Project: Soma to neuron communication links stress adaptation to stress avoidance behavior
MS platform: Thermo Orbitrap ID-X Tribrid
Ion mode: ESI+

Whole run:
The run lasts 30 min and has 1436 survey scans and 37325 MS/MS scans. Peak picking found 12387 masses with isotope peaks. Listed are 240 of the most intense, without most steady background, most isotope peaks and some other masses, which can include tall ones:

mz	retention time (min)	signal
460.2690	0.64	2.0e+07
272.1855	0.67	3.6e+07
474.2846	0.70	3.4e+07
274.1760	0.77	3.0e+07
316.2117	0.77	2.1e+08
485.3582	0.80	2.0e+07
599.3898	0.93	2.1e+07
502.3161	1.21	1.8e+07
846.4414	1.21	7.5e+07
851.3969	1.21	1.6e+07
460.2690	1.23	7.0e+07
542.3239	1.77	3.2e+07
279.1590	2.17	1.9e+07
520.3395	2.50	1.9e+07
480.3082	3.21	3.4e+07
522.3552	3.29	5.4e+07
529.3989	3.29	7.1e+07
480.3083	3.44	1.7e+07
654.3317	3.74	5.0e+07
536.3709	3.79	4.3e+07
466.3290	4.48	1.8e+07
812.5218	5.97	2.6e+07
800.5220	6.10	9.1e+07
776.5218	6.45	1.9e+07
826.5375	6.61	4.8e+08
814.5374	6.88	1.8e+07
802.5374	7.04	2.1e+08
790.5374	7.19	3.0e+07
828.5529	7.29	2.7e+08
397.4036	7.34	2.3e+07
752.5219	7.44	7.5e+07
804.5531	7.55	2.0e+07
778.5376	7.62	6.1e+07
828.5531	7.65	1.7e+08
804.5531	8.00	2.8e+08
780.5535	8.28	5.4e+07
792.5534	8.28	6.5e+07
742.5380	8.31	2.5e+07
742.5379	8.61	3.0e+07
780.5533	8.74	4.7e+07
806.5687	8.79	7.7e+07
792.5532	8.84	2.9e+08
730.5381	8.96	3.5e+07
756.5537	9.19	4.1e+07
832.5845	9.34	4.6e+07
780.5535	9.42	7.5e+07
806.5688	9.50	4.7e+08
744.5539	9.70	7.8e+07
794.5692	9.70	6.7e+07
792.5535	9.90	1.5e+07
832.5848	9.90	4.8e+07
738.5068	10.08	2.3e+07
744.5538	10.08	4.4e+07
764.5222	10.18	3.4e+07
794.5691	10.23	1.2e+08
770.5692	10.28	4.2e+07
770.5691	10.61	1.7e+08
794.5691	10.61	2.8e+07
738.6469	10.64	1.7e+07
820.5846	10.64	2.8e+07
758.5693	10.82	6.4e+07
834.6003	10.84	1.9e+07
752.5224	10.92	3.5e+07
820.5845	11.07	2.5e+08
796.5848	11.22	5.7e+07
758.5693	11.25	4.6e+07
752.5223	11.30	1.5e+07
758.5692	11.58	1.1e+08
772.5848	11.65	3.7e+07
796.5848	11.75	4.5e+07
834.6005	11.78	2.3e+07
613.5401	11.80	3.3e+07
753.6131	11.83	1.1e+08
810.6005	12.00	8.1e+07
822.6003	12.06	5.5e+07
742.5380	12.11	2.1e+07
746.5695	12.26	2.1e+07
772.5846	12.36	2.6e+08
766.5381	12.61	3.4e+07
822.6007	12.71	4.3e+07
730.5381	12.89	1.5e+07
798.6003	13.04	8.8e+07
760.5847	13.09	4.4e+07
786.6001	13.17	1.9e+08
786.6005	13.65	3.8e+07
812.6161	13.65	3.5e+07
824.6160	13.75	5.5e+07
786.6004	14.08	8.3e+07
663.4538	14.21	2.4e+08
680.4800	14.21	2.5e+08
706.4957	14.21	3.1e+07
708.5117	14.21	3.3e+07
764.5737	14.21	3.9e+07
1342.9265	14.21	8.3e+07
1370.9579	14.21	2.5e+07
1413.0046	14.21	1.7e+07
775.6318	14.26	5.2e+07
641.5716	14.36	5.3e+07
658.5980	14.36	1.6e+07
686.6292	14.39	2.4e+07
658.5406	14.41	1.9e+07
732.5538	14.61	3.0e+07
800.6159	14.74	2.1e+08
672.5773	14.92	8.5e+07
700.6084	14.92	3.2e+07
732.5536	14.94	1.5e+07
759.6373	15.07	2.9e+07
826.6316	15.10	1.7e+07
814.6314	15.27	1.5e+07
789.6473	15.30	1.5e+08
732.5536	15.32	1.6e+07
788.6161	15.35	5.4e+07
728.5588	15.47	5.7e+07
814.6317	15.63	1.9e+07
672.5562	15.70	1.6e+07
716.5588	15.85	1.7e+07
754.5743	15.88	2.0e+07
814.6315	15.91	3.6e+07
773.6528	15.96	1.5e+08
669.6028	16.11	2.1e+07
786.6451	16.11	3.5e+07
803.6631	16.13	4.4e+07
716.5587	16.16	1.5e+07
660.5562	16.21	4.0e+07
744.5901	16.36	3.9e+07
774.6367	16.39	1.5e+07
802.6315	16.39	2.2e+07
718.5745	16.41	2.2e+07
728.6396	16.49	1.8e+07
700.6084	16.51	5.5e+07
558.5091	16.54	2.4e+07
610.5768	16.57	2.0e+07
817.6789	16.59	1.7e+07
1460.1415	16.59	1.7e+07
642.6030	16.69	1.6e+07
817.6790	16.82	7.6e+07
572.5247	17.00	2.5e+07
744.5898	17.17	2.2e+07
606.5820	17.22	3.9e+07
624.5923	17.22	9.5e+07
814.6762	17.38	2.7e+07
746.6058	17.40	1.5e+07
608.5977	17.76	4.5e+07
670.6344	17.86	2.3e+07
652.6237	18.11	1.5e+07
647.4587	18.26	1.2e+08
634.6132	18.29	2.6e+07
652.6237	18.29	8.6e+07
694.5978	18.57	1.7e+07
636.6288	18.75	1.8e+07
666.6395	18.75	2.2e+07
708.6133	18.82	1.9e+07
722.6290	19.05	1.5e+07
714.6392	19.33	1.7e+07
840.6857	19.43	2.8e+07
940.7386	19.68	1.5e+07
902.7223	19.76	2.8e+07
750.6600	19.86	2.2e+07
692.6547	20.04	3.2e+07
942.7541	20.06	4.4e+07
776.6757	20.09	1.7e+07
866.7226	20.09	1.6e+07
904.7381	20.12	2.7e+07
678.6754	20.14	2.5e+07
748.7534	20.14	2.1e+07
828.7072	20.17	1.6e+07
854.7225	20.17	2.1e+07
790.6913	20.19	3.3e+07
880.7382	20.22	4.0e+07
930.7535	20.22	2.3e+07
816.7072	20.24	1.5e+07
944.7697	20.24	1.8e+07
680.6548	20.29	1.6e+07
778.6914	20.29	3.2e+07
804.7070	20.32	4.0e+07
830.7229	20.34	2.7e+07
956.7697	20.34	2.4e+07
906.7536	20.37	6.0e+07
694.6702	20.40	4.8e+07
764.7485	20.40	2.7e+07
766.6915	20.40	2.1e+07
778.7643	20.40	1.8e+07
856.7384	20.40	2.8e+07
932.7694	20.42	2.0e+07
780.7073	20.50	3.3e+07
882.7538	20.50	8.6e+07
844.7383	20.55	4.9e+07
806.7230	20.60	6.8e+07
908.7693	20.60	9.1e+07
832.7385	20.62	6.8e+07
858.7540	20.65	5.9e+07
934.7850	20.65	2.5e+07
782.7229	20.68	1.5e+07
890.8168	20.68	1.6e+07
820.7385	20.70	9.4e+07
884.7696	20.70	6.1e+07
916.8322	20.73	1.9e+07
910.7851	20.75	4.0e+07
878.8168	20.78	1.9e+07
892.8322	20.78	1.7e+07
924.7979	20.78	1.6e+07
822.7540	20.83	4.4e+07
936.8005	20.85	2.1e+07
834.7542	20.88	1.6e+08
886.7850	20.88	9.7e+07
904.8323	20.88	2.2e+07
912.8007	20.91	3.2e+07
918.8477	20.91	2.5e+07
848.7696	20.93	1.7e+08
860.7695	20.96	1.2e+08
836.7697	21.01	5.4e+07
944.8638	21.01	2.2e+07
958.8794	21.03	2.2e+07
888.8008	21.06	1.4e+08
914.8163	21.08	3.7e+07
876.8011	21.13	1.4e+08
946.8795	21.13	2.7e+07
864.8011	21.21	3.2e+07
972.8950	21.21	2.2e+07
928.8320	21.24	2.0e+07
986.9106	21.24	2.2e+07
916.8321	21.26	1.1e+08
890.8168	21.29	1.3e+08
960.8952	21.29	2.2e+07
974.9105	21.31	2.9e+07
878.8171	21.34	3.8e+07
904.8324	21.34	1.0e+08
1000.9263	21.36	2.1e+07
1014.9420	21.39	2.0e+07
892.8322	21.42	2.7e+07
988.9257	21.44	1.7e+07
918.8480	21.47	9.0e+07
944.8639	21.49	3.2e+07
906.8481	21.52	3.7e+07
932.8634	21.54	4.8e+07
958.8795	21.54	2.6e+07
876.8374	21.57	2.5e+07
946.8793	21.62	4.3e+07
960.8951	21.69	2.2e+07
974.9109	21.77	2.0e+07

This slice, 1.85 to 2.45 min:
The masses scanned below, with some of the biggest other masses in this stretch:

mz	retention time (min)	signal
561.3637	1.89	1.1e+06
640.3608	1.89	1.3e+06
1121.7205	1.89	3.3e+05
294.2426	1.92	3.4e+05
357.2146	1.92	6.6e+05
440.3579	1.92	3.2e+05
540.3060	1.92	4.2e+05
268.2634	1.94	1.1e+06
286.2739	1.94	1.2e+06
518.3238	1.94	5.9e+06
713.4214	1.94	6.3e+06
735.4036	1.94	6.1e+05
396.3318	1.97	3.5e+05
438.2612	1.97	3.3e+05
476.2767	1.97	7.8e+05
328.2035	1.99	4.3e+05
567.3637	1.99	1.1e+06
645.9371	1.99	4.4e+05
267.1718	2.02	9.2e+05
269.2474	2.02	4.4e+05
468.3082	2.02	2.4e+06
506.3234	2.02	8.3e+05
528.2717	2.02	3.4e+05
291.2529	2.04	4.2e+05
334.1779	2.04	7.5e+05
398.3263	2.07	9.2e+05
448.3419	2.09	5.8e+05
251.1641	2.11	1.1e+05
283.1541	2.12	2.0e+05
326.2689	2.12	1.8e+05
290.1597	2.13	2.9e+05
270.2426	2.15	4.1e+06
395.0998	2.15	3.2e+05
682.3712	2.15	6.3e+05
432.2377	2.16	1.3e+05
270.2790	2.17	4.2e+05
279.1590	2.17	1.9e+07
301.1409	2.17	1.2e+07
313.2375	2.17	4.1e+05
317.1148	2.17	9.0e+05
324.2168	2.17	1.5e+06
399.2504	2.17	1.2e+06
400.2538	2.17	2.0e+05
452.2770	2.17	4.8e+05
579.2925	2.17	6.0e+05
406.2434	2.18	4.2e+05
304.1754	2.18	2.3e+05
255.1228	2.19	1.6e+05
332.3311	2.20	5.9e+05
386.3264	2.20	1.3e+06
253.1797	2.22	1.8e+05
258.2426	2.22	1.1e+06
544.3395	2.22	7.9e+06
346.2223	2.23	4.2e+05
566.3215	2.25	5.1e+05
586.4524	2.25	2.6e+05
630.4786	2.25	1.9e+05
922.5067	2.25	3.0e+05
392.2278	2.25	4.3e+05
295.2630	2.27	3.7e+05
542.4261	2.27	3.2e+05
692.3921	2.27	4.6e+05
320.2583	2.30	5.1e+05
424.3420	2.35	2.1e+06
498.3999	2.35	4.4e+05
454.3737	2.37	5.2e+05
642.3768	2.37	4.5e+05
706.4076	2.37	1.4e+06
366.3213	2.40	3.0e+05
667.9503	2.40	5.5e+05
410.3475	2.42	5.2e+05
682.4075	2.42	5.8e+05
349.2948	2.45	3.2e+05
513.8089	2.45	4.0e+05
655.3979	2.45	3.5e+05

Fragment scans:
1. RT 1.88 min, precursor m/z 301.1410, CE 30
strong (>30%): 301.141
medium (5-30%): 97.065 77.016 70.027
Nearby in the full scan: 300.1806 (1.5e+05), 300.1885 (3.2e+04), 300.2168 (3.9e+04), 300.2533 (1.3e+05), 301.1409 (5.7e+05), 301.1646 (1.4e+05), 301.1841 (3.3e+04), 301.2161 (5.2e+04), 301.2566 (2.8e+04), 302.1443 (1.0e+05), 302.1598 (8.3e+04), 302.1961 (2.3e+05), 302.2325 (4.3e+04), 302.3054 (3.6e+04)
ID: Best ion formula, uncertain: C16H22NaO4+. A better scan would help confirm this.

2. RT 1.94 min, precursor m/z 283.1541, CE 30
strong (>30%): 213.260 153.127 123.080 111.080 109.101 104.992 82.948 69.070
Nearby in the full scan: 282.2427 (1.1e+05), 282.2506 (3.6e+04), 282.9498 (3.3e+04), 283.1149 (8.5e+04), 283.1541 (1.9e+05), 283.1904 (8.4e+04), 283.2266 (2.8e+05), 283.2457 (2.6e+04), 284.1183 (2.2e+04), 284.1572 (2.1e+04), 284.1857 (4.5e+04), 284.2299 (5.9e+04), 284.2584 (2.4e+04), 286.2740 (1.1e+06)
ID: Best ion formula, uncertain: C15H23O5+. A better scan would help confirm this. Estimated probability 0.72. The spectrum may be mixed.
Fragment ions: m/z 69.070 C5H9+; m/z 109.101 C8H13+; m/z 111.080 C7H11O+; m/z 123.080 C8H11O+; m/z 153.127 C10H17O+

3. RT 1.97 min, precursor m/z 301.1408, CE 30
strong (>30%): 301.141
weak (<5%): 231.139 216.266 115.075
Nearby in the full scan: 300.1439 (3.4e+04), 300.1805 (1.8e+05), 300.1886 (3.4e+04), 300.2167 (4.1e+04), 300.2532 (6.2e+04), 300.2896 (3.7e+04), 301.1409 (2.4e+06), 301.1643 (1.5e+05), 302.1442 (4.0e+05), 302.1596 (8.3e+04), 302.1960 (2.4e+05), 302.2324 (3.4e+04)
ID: Best ion formula, uncertain: C16H22NaO4+. A better scan would help confirm this.

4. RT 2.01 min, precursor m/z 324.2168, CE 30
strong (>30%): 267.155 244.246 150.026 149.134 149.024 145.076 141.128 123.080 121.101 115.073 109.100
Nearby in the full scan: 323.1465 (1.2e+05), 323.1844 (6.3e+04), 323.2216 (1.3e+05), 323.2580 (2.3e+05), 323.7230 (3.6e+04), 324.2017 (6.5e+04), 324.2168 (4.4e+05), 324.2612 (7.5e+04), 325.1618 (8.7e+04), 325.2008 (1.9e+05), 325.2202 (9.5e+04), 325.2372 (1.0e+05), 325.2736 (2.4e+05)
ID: Best ion formula, uncertain: C18H30NO4+. Estimated probability 0.70.
Fragment ions: m/z 109.100 C8H13+; m/z 121.101 C9H13+; m/z 123.080 C8H11O+; m/z 141.128 C9H17O+; m/z 149.024 C8H5O3+

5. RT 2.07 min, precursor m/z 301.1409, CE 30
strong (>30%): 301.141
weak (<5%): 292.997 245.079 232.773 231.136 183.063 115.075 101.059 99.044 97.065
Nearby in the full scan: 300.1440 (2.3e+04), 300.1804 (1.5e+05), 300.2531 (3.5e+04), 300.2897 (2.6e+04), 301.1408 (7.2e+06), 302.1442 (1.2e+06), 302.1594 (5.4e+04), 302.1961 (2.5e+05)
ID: Best ion formula, uncertain: C16H22NaO4+. Estimated probability 0.58.
Chance of each structure for C16H22O4 [M+Na]+: Dibutyl phthalate, CCCCOC(=O)c1ccccc1C(=O)OCCCC, p=26%; not listed, p=74%
Fragment ions: m/z 97.065 C6H9O+; m/z 99.044 C5H7O2+; m/z 101.059 C5H9O2+; m/z 115.075 C6H11O2+; m/z 183.063 C7H12NaO4+; m/z 231.136 C13H20NaO2+ loss of C3H2O2; m/z 301.141 C16H22NaO4+ (precursor)

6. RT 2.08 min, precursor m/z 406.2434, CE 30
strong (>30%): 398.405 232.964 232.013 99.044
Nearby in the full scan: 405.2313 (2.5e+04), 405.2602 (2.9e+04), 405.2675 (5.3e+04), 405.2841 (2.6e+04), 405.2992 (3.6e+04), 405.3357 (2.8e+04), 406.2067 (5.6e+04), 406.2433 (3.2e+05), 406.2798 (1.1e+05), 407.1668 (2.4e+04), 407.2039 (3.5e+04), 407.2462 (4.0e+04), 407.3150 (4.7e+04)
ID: Best ion formula, uncertain: C19H36NO8+. A better scan would help confirm this. Some main peaks are unassigned, so the spectrum may be mixed.

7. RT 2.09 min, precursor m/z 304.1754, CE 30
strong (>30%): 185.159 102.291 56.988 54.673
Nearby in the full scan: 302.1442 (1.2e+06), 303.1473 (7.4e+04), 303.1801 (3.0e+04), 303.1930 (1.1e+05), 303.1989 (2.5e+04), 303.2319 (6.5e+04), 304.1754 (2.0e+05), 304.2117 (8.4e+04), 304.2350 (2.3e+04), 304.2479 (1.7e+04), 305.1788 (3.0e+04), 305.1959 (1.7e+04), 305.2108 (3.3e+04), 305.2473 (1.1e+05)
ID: Best ion formula, uncertain: C14H26NO6+. A better scan would help confirm this. Some main peaks are unassigned, so the spectrum may be mixed.

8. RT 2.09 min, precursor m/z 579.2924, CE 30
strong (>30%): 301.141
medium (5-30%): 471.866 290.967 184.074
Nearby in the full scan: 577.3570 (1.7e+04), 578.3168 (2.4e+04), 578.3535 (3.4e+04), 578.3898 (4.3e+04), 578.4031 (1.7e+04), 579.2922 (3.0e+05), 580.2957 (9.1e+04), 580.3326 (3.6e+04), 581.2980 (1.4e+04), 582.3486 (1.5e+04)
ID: This mass peaks at the same time as that of scan 1, and together they fit one molecule, C16H22O4, as [M+Na]+ there and [2M+Na]+ here. The ion is then C32H44NaO8+.
Fragment ions: m/z 301.141 C16H22NaO4+

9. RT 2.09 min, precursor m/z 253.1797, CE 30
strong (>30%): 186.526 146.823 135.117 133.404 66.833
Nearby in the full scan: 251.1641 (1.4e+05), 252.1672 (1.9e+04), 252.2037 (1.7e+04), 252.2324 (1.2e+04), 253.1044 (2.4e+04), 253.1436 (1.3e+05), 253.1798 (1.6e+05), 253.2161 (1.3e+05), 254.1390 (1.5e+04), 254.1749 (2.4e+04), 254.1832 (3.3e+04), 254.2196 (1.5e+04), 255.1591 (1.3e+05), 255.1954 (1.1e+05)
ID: Best ion formula, uncertain: C15H25O3+. A better scan would help confirm this. Some main peaks are unassigned, so the spectrum may be mixed. The spectrum may be mixed.

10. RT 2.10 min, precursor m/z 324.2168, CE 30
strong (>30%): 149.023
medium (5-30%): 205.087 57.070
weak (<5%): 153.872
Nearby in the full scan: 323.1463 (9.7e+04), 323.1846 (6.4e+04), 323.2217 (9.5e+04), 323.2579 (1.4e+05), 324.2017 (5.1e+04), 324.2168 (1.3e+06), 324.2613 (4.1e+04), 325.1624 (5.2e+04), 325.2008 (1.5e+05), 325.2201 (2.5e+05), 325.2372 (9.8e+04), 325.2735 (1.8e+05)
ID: [M+NH4]+ of C18H26O4; a weak lead is 2-O-(3-methylbutyl) 1-O-pentyl benzene-1,2-dicarboxylate, CCCCCOC(=O)c1ccccc1C(=O)OCCC(C)C or something close to it. Estimated probability 0.51. Likely class: Benzene and substituted derivatives.
Fragment ions: m/z 57.070 C4H9+; m/z 149.023 C8H5O3+

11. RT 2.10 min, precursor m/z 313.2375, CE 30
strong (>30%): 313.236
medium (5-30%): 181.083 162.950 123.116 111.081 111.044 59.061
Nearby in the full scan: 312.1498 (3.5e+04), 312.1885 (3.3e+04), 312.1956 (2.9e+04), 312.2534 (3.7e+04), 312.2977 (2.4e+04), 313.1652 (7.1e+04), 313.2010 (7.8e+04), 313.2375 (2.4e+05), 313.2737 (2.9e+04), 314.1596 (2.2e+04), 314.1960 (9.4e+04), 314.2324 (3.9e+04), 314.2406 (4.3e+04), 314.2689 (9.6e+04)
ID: Best ion formula, uncertain: C18H33O4+. Estimated probability 0.59.
Fragment ions: m/z 111.044 C6H7O2+; m/z 111.081 C7H11O+; m/z 123.116 C9H15+; m/z 313.236 C18H33O4+ (precursor)

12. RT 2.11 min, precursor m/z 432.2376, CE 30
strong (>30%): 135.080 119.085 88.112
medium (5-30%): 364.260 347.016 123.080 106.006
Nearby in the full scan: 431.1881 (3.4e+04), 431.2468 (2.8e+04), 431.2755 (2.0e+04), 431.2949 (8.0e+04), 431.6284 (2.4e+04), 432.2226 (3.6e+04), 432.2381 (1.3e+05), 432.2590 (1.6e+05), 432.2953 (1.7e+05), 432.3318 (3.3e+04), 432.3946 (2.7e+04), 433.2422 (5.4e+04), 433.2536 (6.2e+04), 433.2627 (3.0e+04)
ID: Best ion formula, uncertain: C24H34NO6+. A better scan would help confirm this. Estimated probability 0.88. The spectrum may be mixed.
Fragment ions: m/z 88.112 C5H14N+; m/z 119.085 C9H11+; m/z 123.080 C8H11O+; m/z 135.080 C9H11O+

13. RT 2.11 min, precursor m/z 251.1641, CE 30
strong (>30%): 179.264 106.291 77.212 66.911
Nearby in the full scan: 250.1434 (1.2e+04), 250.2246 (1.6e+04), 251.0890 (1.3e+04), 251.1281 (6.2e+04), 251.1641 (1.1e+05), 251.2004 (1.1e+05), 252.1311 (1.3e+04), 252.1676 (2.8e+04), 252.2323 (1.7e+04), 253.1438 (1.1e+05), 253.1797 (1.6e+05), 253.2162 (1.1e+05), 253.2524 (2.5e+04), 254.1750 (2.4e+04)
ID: Best ion formula, uncertain: C15H23O3+. A better scan would help confirm this. Some main peaks are unassigned, so the spectrum may be mixed. The spectrum may be mixed.

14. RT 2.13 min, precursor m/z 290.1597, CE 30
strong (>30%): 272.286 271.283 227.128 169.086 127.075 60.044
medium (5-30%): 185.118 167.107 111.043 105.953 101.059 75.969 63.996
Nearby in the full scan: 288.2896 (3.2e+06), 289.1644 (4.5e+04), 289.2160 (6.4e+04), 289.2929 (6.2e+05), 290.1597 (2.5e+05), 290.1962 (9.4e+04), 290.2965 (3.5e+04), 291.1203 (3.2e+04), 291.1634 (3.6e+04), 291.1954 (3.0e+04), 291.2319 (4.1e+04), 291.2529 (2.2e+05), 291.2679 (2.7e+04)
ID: Best ion formula, uncertain: C13H24NO6+. Estimated probability 0.81.
Fragment ions: m/z 60.044 C2H6NO+; m/z 101.059 C5H9O2+; m/z 111.043 C6H7O2+; m/z 127.075 C7H11O2+; m/z 167.107 C10H15O2+; m/z 169.086 C9H13O3+; m/z 185.118 C10H17O3+; m/z 227.128 C12H19O4+ loss of CH5NO2

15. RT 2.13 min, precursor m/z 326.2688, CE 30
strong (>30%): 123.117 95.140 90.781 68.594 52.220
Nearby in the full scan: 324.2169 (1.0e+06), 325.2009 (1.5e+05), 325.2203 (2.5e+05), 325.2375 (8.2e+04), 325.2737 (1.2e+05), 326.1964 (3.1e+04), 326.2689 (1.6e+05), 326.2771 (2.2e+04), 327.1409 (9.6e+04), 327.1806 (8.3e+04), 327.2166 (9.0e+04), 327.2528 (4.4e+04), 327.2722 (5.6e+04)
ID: The ion is C19H36NO3+. A better scan would help confirm this. Some main peaks are unassigned, so the spectrum may be mixed. The spectrum may be mixed.

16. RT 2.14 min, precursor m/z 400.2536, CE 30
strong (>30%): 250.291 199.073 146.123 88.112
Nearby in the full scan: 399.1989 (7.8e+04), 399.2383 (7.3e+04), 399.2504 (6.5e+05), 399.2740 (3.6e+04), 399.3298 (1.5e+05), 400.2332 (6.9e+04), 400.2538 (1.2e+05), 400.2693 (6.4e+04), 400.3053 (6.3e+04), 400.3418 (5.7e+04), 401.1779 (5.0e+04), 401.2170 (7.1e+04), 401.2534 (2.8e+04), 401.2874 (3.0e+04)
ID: Best ion formula, uncertain: C18H40O7P+. What was isolated is the M+1 isotope of that ion. The spectrum may be mixed.

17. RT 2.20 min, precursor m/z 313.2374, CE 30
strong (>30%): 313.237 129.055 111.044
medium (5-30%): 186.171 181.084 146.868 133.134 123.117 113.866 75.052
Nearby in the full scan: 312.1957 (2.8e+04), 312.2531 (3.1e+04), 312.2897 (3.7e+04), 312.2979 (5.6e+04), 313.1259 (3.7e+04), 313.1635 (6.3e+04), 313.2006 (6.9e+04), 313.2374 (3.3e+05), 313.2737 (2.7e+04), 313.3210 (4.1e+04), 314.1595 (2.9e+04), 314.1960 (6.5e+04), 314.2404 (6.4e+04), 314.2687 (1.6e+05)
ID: Best ion formula, uncertain: C18H33O4+.

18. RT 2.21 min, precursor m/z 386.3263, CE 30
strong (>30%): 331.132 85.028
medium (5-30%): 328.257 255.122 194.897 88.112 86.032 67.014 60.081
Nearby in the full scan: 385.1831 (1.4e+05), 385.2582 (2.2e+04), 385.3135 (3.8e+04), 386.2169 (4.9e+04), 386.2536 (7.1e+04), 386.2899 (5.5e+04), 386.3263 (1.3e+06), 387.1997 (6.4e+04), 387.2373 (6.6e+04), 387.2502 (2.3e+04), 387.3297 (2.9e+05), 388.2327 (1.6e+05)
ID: The ion is C22H44NO4+. Estimated probability 0.98. Likely class: Fatty Acyls. A better scan would help confirm this.
Fragment ions: m/z 60.081 C3H10N+; m/z 85.028 C4H5O2+; m/z 88.112 C5H14N+

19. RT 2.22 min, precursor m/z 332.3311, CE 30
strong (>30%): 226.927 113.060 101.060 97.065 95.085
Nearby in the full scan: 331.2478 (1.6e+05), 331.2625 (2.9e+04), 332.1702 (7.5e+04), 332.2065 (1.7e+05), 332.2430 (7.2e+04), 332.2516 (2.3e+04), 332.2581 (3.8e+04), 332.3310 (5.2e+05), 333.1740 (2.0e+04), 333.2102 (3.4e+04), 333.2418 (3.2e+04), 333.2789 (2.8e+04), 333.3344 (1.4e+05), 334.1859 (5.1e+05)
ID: The ion is C23H42N+. A better scan would help confirm this. Some main peaks are unassigned, so the spectrum may be mixed.

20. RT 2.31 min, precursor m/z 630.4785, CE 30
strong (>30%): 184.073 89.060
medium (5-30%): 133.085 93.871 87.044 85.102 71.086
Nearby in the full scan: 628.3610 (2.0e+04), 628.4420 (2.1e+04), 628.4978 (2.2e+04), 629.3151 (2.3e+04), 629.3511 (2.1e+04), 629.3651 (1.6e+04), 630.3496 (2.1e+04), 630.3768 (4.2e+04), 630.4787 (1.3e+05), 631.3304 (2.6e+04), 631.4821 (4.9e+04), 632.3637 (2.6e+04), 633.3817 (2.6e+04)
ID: Small ions: 89.060 C4H9O2+, 87.044 C4H7O2+, 71.086 C5H11+. Often a marker: 89.060 (polyethylene glycol unit); isomers are possible. No confident formula. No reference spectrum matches.

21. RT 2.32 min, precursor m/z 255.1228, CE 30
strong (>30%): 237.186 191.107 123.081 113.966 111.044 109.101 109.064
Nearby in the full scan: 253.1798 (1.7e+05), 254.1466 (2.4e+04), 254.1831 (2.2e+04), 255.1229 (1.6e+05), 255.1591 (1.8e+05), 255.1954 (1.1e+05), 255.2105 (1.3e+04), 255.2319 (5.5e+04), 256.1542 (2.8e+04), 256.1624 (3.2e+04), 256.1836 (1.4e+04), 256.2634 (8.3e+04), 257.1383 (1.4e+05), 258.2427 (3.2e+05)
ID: Best ion formula, uncertain: C13H19O5+. A better scan would help confirm this. Estimated probability 0.80. The spectrum may be mixed.
Fragment ions: m/z 109.064 C7H9O+; m/z 109.101 C8H13+; m/z 111.044 C6H7O2+; m/z 123.081 C8H11O+; m/z 191.107 C12H15O2+ loss of CH2O2 + H2O

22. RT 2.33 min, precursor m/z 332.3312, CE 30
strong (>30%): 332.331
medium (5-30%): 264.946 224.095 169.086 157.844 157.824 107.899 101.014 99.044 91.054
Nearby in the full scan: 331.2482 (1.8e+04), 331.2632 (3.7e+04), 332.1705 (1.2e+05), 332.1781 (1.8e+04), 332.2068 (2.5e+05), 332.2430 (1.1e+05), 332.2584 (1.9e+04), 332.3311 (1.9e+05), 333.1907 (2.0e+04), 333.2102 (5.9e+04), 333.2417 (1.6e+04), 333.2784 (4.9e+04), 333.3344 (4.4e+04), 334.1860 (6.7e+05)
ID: The ion is C23H42N+. A better scan would help confirm this. The spectrum may be mixed.

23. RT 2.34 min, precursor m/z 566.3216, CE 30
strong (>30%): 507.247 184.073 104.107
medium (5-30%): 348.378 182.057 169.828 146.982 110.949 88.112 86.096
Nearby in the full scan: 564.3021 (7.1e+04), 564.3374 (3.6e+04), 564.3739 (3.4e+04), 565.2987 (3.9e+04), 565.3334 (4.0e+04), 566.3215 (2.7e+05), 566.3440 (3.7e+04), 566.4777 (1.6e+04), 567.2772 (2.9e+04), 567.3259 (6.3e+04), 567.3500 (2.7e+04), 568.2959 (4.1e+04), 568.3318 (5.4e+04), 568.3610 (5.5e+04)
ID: Probably LPC 20:4, C28H50NO7P, as [M+Na]+. Estimated probability 0.77.
Fragment ions: m/z 86.096 C5H12N+; m/z 88.112 C5H14N+; m/z 104.107 C5H14NO+; m/z 146.982 C2H5NaO4P+; m/z 507.247 C25H41NaO7P+ loss of C3H9N

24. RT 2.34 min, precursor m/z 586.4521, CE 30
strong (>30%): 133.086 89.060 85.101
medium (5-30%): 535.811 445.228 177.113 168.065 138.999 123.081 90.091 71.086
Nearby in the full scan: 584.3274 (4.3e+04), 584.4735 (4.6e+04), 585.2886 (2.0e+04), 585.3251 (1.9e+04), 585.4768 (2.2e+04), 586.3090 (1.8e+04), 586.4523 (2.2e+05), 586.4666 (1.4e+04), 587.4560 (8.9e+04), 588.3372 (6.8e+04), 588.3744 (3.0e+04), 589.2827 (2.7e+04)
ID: Likely formula C29H60O10 ([M+NH4]+, ion C29H64NO10+). Estimated probability 0.92. Likely class: Organooxygen compounds.
Chance of each structure for C29H60O10 [M+NH4]+: CCCCCCCCCCCOCCOCCOCCOCCOCCOCCOCCOCCOCCO, p=50%; not listed, p=50%
Fragment ions: m/z 71.086 C5H11+; m/z 85.101 C6H13+; m/z 89.060 C4H9O2+; m/z 123.081 C8H11O+; m/z 133.086 C6H13O3+; m/z 168.065 C8H10NO3+; m/z 177.113 C8H17O4+

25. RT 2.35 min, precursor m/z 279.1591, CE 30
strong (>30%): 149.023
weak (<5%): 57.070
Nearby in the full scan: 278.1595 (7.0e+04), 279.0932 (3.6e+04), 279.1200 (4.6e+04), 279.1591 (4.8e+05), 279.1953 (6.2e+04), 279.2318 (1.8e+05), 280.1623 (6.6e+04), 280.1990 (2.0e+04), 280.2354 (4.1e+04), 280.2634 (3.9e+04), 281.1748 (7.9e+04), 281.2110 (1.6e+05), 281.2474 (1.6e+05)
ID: This mass peaks at the same time as that of scan 1, and the two masses fit one molecule, C16H22O4, as [M+Na]+ there and [M+H]+ here. The ion is then C16H23O4+.
Chance of each structure for C16H22O4 [M+H]+: Dibutyl phthalate, CCCCOC(=O)c1ccccc1C(=O)OCCCC, p=29%; Butyl isobutyl phthalate, CCCCOC(=O)c1ccccc1C(=O)OCC(C)C, p=6%; Octyl hydrogen phthalate, CCCCCCCCOC(=O)c1ccccc1C(=O)O, p=4%; not listed, p=61%
Fragment ions: m/z 149.023 C8H5O3+

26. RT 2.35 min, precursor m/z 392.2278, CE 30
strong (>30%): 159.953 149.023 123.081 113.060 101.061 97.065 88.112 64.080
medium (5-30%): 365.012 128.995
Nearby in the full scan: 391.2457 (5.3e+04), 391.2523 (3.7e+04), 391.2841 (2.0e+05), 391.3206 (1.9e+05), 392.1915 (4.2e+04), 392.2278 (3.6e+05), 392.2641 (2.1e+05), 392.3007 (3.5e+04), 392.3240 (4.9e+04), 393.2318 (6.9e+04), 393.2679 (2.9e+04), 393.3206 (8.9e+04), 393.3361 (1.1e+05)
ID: Best ion formula, uncertain: C18H34NO8+. A better scan would help confirm this. Estimated probability 0.73. The spectrum may be mixed.
Fragment ions: m/z 88.112 C5H14N+; m/z 97.065 C6H9O+; m/z 113.060 C6H9O2+; m/z 123.081 C8H11O+; m/z 149.023 C8H5O3+

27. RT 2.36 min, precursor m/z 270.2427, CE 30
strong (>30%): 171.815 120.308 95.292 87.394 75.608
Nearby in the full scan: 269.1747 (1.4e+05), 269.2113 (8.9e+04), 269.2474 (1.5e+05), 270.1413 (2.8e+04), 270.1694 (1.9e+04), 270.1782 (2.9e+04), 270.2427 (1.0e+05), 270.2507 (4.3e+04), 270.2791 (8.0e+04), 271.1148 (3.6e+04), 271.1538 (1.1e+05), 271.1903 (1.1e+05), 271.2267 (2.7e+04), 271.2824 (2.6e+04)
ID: The ion is C16H32NO2+. A better scan would help confirm this. Some main peaks are unassigned, so the spectrum may be mixed. The spectrum may be mixed.

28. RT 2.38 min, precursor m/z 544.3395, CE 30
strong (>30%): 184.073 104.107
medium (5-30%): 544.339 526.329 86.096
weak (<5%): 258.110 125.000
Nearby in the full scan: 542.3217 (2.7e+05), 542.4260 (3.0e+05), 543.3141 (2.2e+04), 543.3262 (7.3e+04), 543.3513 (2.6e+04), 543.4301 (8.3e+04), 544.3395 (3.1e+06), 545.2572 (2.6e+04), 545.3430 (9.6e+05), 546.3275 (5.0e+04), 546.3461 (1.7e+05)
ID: Elutes with scan 23, and the two masses fit one molecule, C28H50NO7P, as [M+Na]+ there and [M+H]+ here. Fragments are those of a lysophosphatidylcholine. Mass fits LPC 20:4, C28H50NO7P, as [M+H]+.
Fragment ions: m/z 86.096 C5H12N+; m/z 104.107 C5H14NO+; m/z 184.073 C5H15NO4P+; m/z 526.329 C28H49NO6P+ loss of H2O; m/z 544.339 C28H51NO7P+ (precursor)

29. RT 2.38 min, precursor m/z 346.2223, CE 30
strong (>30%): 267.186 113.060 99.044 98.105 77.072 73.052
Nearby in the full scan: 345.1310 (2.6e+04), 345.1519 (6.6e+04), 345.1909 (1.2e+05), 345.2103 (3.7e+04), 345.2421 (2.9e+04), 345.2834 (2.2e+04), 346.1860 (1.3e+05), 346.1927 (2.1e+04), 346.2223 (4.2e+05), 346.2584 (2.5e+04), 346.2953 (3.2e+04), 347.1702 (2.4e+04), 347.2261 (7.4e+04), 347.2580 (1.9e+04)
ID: The ion is C17H32NO6+. A better scan would help confirm this. Estimated probability 0.92.
Fragment ions: m/z 99.044 C5H7O2+; m/z 113.060 C6H9O2+

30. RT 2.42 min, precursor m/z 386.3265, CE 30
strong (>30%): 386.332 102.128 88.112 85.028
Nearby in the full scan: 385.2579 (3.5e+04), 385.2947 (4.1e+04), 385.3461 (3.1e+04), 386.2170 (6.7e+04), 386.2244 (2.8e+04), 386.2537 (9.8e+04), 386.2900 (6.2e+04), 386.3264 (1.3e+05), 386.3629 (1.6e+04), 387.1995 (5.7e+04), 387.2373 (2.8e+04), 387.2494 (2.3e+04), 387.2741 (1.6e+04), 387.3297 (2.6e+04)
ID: The ion is C22H44NO4+. Estimated probability 0.97. Likely class: Fatty Acyls.
Fragment ions: m/z 85.028 C4H5O2+; m/z 88.112 C5H14N+; m/z 102.128 C6H16N+

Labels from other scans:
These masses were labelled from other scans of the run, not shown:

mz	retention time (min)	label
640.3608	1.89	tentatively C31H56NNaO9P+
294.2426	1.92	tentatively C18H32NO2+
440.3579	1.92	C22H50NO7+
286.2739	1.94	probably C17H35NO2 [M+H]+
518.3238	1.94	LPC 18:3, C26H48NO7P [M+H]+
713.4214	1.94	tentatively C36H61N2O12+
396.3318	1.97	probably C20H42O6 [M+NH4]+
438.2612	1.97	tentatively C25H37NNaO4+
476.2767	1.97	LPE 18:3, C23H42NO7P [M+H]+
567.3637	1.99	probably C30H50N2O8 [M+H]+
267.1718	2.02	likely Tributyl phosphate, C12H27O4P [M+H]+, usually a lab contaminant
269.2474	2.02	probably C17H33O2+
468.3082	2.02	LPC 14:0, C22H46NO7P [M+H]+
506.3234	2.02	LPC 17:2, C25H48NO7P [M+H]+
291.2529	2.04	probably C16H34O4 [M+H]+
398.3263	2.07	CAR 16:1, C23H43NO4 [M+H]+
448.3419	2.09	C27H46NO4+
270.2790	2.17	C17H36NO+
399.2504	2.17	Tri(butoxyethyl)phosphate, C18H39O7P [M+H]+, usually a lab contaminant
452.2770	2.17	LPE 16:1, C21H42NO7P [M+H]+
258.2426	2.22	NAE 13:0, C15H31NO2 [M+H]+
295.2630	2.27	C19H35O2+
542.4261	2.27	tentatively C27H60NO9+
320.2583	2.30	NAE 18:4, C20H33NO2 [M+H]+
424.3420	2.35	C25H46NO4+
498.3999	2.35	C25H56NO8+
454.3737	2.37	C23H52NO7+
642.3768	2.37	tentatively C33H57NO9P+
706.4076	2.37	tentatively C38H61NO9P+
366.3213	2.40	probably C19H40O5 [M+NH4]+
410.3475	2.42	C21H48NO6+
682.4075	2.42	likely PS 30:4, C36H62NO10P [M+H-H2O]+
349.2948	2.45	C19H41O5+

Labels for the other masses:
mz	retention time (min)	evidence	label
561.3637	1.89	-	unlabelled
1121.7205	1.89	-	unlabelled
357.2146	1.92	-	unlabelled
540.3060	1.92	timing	probably [M+Na]+ of the molecule that gives 518.3238 (LPC 18:3)
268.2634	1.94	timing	probably [M+H-H2O]+ of the molecule that gives 286.2739 (C17H35NO2)
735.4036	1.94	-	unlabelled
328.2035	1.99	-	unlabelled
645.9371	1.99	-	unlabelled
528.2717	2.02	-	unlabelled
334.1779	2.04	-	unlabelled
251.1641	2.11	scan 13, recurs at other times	tentatively C15H23O3+ (the spectrum may be mixed) (perhaps background, or a peak's tail)
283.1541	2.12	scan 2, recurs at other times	tentatively C15H23O5+ (the spectrum may be mixed) (perhaps background, or a peak's tail)
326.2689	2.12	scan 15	probably C19H36NO3+ (the spectrum may be mixed)
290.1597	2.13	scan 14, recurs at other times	tentatively C13H24NO6+ (perhaps background, or a peak's tail)
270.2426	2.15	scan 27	probably C16H32NO2+ (the spectrum may be mixed)
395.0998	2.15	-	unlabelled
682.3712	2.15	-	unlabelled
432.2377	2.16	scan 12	tentatively C24H34NO6+ (the spectrum may be mixed)
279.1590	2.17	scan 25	probably C16H22O4 [M+H]+
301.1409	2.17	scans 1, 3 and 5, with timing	probably [M+Na]+ of the molecule that gives 279.1590 (C16H22O4)
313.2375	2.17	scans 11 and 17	tentatively C18H33O4+
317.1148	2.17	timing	probably [M+K]+ of the molecule that gives 279.1590 (C16H22O4)
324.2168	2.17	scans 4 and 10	tentatively 2-O-(3-methylbutyl) 1-O-pentyl benzene-1,2-dicarboxylate or an isomer, C18H26O4 [M+NH4]+, usually a lab contaminant
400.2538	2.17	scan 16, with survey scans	probably an isotope peak of 399.2504
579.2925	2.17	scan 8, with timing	probably [2M+Na]+ of the molecule that gives 279.1590 (C16H22O4)
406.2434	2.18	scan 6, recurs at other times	tentatively C19H36NO8+ (the spectrum may be mixed) (perhaps background, or a peak's tail)
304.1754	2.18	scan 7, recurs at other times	tentatively C14H26NO6+ (the spectrum may be mixed) (perhaps background, or a peak's tail)
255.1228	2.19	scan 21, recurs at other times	tentatively C13H19O5+ (the spectrum may be mixed) (perhaps background, or a peak's tail)
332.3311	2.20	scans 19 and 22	probably C23H42N+ (the spectrum may be mixed)
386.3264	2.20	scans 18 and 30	probably C22H44NO4+
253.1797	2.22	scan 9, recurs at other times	tentatively C15H25O3+ (the spectrum may be mixed) (perhaps background, or a peak's tail)
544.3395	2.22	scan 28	LPC 20:4, C28H50NO7P [M+H]+
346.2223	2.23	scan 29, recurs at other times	probably C17H32NO6+ (perhaps background, or a peak's tail)
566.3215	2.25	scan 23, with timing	probably [M+Na]+ of the molecule that gives 544.3395 (LPC 20:4)
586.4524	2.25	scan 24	probably C29H60O10 [M+NH4]+
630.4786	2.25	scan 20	unlabelled
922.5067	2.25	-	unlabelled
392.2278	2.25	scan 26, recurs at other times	tentatively C18H34NO8+ (the spectrum may be mixed) (perhaps background, or a peak's tail)
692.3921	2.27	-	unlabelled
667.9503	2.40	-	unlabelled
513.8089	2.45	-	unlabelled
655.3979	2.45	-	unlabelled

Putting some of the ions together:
- At 1.94 min, 2 masses probably come from one molecule, LPC 18:3 (C26H48NO7P): 518.3238 [M+H]+ and 540.3060 [M+Na]+.
- At 1.94 min, 2 masses probably come from one molecule, C17H35NO2: 286.2739 [M+H]+ and 268.2634 [M+H-H2O]+.
- At 2.17 min, 4 masses probably come from one molecule, C16H22O4: 279.1590 [M+H]+, 301.1409 [M+Na]+, 317.1148 [M+K]+ and 579.2925 [2M+Na]+.
- At 2.22 min, 2 masses probably come from one molecule, LPC 20:4 (C28H50NO7P): 544.3395 [M+H]+ and 566.3215 [M+Na]+.